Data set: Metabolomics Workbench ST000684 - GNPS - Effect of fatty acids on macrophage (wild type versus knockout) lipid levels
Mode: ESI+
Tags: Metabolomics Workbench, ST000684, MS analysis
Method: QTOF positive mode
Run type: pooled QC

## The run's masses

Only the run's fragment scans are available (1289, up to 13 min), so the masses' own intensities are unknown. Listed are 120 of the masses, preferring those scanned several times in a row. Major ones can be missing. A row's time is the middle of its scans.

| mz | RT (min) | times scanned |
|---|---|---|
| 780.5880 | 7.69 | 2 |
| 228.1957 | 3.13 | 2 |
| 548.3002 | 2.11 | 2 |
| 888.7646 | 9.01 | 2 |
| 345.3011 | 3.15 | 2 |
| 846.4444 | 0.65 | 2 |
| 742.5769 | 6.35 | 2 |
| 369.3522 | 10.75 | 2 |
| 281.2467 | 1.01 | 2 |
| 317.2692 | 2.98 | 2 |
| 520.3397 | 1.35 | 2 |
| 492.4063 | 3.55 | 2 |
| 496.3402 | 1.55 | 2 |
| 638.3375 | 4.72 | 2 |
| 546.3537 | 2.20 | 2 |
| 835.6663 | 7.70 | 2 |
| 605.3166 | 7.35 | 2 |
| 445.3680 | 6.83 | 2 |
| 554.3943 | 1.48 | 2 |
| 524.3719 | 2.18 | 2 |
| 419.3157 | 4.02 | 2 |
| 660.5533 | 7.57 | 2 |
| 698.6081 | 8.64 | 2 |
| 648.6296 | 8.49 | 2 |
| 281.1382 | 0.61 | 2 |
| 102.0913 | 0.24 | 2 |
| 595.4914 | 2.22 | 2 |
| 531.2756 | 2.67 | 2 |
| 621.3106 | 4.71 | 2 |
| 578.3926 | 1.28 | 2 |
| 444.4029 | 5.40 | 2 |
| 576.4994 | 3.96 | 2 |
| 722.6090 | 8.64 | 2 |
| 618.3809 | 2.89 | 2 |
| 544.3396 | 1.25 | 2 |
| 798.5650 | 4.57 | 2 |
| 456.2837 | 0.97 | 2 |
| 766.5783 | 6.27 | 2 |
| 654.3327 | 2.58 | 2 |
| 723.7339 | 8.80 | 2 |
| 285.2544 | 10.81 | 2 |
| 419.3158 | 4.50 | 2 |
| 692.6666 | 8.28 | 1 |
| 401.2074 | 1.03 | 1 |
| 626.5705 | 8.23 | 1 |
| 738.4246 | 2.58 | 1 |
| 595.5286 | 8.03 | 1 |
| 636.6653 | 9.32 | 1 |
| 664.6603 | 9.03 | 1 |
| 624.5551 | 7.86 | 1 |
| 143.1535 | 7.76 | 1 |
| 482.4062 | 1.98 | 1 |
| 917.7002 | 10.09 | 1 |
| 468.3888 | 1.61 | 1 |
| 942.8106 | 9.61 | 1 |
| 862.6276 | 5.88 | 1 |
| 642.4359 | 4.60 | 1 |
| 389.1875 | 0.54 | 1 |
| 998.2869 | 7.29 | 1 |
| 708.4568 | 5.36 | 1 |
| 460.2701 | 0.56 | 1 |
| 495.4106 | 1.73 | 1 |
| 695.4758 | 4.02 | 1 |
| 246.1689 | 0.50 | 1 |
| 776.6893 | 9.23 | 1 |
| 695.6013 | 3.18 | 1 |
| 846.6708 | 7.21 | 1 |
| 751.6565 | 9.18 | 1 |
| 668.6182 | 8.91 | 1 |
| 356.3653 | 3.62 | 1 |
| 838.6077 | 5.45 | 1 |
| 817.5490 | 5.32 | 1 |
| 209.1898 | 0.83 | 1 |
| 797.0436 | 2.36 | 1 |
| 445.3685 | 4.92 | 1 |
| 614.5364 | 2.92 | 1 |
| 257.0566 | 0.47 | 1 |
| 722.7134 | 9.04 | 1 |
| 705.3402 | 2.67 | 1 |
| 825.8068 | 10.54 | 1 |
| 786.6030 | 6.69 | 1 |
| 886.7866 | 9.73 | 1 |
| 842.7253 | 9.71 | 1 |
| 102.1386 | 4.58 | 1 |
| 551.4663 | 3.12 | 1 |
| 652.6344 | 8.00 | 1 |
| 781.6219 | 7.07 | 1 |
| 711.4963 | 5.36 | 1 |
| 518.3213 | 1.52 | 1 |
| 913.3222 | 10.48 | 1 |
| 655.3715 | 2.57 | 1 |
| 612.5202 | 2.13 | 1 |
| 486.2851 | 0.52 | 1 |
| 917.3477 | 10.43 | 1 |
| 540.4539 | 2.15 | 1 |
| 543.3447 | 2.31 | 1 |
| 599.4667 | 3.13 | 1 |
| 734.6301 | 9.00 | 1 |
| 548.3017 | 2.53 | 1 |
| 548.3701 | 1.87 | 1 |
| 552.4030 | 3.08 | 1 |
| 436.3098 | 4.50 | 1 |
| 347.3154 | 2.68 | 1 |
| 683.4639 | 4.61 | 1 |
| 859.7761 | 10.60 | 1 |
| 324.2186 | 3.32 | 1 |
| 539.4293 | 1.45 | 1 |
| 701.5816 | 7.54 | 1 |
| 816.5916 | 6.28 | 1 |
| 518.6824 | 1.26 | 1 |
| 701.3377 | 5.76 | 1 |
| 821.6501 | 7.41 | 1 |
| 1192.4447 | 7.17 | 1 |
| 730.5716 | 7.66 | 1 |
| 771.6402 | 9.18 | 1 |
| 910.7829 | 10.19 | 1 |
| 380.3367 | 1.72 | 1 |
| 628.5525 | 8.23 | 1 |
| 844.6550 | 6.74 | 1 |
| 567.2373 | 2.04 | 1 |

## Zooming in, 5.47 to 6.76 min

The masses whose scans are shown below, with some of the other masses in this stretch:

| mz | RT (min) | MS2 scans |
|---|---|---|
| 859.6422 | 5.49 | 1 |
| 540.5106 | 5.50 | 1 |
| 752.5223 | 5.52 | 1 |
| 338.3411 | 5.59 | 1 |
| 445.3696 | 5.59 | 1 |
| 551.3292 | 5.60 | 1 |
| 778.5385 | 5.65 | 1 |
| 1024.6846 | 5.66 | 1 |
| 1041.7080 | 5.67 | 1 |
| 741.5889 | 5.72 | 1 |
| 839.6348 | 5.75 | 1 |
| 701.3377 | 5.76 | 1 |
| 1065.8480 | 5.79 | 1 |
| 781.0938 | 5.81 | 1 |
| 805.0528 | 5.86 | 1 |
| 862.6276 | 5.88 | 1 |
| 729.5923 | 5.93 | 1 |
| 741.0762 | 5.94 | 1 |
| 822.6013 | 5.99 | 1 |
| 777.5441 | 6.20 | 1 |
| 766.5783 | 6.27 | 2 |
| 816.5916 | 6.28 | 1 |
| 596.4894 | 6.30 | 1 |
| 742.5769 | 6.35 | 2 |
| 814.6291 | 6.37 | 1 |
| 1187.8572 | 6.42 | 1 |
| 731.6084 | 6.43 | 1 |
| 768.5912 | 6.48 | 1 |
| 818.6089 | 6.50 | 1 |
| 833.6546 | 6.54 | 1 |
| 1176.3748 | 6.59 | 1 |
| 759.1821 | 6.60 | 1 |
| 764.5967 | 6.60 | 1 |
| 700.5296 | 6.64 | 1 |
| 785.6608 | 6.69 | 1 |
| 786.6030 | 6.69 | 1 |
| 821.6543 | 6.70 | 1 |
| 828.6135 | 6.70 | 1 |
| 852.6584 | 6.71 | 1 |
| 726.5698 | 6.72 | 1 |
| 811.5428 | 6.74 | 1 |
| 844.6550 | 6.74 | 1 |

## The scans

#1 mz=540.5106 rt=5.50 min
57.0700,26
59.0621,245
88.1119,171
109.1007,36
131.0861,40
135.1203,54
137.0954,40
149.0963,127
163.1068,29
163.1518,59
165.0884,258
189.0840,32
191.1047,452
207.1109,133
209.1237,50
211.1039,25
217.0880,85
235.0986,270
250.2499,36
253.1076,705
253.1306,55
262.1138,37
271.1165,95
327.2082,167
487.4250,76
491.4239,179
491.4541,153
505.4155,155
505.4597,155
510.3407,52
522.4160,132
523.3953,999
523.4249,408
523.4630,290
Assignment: Fragments with one fitting formula: 149.0963 C10H13O+, 88.1119 C5H14N+.

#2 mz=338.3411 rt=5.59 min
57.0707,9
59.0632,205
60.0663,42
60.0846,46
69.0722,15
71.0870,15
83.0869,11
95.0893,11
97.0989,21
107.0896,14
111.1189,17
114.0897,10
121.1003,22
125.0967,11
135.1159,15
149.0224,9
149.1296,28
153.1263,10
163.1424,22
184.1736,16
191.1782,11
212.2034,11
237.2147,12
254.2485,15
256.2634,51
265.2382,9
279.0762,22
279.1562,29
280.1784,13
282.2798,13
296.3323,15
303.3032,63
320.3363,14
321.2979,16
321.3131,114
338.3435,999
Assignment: Composition C22H44NO+; not identified further.

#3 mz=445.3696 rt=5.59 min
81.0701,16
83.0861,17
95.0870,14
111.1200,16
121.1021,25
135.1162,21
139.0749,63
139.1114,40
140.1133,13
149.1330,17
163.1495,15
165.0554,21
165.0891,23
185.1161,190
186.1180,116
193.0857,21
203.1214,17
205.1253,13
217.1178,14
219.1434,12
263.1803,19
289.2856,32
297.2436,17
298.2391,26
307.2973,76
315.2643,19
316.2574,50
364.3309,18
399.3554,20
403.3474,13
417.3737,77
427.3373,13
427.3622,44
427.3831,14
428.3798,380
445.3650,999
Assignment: Precursor loses CO to 417.3737. Fragments with one fitting formula: 135.1162 C10H15+.

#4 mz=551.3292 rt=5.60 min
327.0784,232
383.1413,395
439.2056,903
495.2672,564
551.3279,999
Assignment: [M+H]+ of C34H47O4P; best candidate, uncertain: bis(2,4-ditert-butylphenyl) phenyl phosphate, CC(C)(C)c1ccc(OP(=O)(Oc2ccccc2)Oc2ccc(C(C)(C)C)cc2C(C)(C)C)c(C(C)(C)C)c1. Class: Organic phosphoric acids and derivatives.
Peak formulas, by exact mass: m/z 327.0784 C18H16O4P+; m/z 383.1413 C22H24O4P+; m/z 439.2056 C26H32O4P+; m/z 495.2672 C30H40O4P+ (C4H8 lost); m/z 551.3279 C34H48O4P+ (precursor)
Candidates for C34H47O4P [M+H]+, with the chance of each: bis(2,4-ditert-butylphenyl) phenyl phosphate, CC(C)(C)c1ccc(OP(=O)(Oc2ccccc2)Oc2ccc(C(C)(C)C)cc2C(C)(C)C)c(C(C)(C)C)c1 (0.55); not listed (0.45)

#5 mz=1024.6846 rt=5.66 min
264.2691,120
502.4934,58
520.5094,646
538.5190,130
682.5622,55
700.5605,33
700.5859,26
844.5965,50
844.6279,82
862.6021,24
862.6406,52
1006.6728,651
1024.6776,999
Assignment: Composition C52H98NO18+; not identified further.

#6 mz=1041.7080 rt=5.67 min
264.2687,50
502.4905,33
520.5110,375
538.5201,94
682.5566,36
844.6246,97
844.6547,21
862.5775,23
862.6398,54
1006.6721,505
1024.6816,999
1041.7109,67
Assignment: Ion C52H101N2O18+, likely [M+NH4]+ of C52H97NO18; structure open.
Peak formulas, by exact mass: m/z 264.2687 C18H34N+; m/z 862.6398 C50H88NO10+; m/z 1006.6721 C52H96NO17+ (H2O + NH3 lost); m/z 1024.6816 C52H98NO18+ (NH3 lost); m/z 1041.7109 C52H101N2O18+ (precursor)

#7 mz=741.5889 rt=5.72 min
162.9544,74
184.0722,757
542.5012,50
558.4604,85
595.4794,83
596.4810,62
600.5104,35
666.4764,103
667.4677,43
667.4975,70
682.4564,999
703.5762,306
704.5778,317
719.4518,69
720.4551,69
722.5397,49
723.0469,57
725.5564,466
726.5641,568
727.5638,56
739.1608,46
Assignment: Ion formula probably C40H83N2NaO6P+.
Peak formulas, by exact mass: m/z 558.4604 C30H66NNaO4P+; m/z 596.4810 C33H68NNaO4P+; m/z 725.5564 C39H79N2NaO6P+ (CH4 lost)

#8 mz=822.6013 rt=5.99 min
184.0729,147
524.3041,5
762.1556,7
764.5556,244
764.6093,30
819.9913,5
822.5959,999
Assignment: Ion formula probably C47H85NO8P+.
Peak formulas, by exact mass: m/z 184.0729 C5H15NO4P+; m/z 764.5556 C44H79NO7P+ (C3H6O lost); m/z 764.6093 C46H85O6P+•; m/z 822.5959 C47H85NO8P+ (precursor)

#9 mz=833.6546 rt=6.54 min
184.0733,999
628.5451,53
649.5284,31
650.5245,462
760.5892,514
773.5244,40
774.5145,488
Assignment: Likely the lipid SM 44:6;O2 (C49H89N2O6P, [M+H]+).
Peak formulas, by exact mass: m/z 184.0733 C5H15NO4P+; m/z 650.5245 C39H73NO4P+; m/z 760.5892 C45H81N2O5P+•

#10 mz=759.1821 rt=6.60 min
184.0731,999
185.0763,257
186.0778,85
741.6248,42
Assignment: Tentative formulas, best first: C22H40N4O23P+ 0.09.

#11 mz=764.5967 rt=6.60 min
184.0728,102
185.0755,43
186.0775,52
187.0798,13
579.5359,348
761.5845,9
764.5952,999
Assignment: Ion formula probably C43H84NNaO6P+. Another ion of the same compound would help confirm this.

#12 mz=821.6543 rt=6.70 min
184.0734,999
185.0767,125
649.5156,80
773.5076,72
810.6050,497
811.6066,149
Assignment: Likely the lipid SM 43:5;O2 (C48H89N2O6P, [M+H]+).
Peak formulas, by exact mass: m/z 184.0734 C5H15NO4P+

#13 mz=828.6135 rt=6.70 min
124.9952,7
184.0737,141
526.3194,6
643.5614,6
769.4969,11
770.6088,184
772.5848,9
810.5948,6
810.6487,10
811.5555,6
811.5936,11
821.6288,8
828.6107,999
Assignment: Tentatively the lipid PC 38:3;O (C46H86NO9P, [M+H]+).
Peak formulas, by exact mass: m/z 184.0737 C5H15NO4P+; m/z 772.5848 C43H83NO8P+ (C3H4O lost); m/z 828.6107 C46H87NO9P+ (precursor)

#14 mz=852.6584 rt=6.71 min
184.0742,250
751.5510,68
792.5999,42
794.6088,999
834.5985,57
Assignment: Ion formula probably C48H91N3O7P+. Another ion of the same compound would help confirm this.
Peak formulas, by exact mass: m/z 184.0742 C5H15NO4P+; m/z 792.5999 C45H83N3O6P+ (C3H8O lost); m/z 794.6088 C46H85NO7P+ (C2H6N2 lost)

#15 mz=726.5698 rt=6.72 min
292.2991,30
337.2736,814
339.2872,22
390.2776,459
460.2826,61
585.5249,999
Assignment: Tentative formulas, best first: C45H76NO6+ 0.21.

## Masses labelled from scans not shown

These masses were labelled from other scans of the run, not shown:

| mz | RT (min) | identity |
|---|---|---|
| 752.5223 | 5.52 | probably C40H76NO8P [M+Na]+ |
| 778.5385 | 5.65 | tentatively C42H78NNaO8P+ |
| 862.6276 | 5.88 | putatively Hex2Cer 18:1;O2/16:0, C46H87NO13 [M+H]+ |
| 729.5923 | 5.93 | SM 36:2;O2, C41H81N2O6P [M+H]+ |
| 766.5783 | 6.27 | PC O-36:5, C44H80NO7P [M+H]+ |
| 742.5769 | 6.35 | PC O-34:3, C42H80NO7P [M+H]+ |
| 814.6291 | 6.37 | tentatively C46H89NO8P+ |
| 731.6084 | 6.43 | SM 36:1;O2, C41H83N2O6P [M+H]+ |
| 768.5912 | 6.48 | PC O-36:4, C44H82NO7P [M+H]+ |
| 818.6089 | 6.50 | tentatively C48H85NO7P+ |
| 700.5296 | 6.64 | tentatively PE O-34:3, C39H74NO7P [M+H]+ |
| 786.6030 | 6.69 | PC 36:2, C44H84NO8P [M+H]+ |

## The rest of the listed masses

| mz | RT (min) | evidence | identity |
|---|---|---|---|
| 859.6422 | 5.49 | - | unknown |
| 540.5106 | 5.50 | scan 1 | unknown |
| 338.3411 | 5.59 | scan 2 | probably C22H44NO+ |
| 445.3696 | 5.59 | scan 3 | unknown |
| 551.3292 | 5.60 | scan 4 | tentatively bis(2,4-ditert-butylphenyl) phenyl phosphate, C34H47O4P [M+H]+, usually a lab contaminant |
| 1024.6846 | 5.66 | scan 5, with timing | probably [M+H]+ of the molecule that gives 1041.7080 (C52H97NO18) |
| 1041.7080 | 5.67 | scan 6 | probably C52H97NO18 [M+NH4]+ |
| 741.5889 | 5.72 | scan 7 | tentatively C40H83N2NaO6P+ |
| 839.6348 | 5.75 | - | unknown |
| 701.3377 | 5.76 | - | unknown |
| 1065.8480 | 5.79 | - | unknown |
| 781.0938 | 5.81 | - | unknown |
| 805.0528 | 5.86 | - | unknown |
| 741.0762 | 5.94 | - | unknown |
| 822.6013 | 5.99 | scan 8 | tentatively C47H85NO8P+ |
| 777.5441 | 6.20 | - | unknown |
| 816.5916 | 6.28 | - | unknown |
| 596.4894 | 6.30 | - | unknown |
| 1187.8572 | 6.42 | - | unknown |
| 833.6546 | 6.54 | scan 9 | likely SM 44:6;O2, C49H89N2O6P [M+H]+ |
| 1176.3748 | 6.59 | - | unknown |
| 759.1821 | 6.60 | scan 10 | unknown |
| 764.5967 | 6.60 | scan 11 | tentatively C43H84NNaO6P+ |
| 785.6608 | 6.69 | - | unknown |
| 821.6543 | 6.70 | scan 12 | likely SM 43:5;O2, C48H89N2O6P [M+H]+ |
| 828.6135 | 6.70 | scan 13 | tentatively PC 38:3;O, C46H86NO9P [M+H]+ |
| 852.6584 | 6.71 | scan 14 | tentatively C48H91N3O7P+ |
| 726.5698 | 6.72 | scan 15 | unknown |
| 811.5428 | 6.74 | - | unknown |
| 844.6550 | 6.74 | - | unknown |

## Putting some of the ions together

- At 5.67 min, 2 masses probably come from one molecule, C52H97NO18: 1041.7080 [M+NH4]+ and 1024.6846 [M+H]+.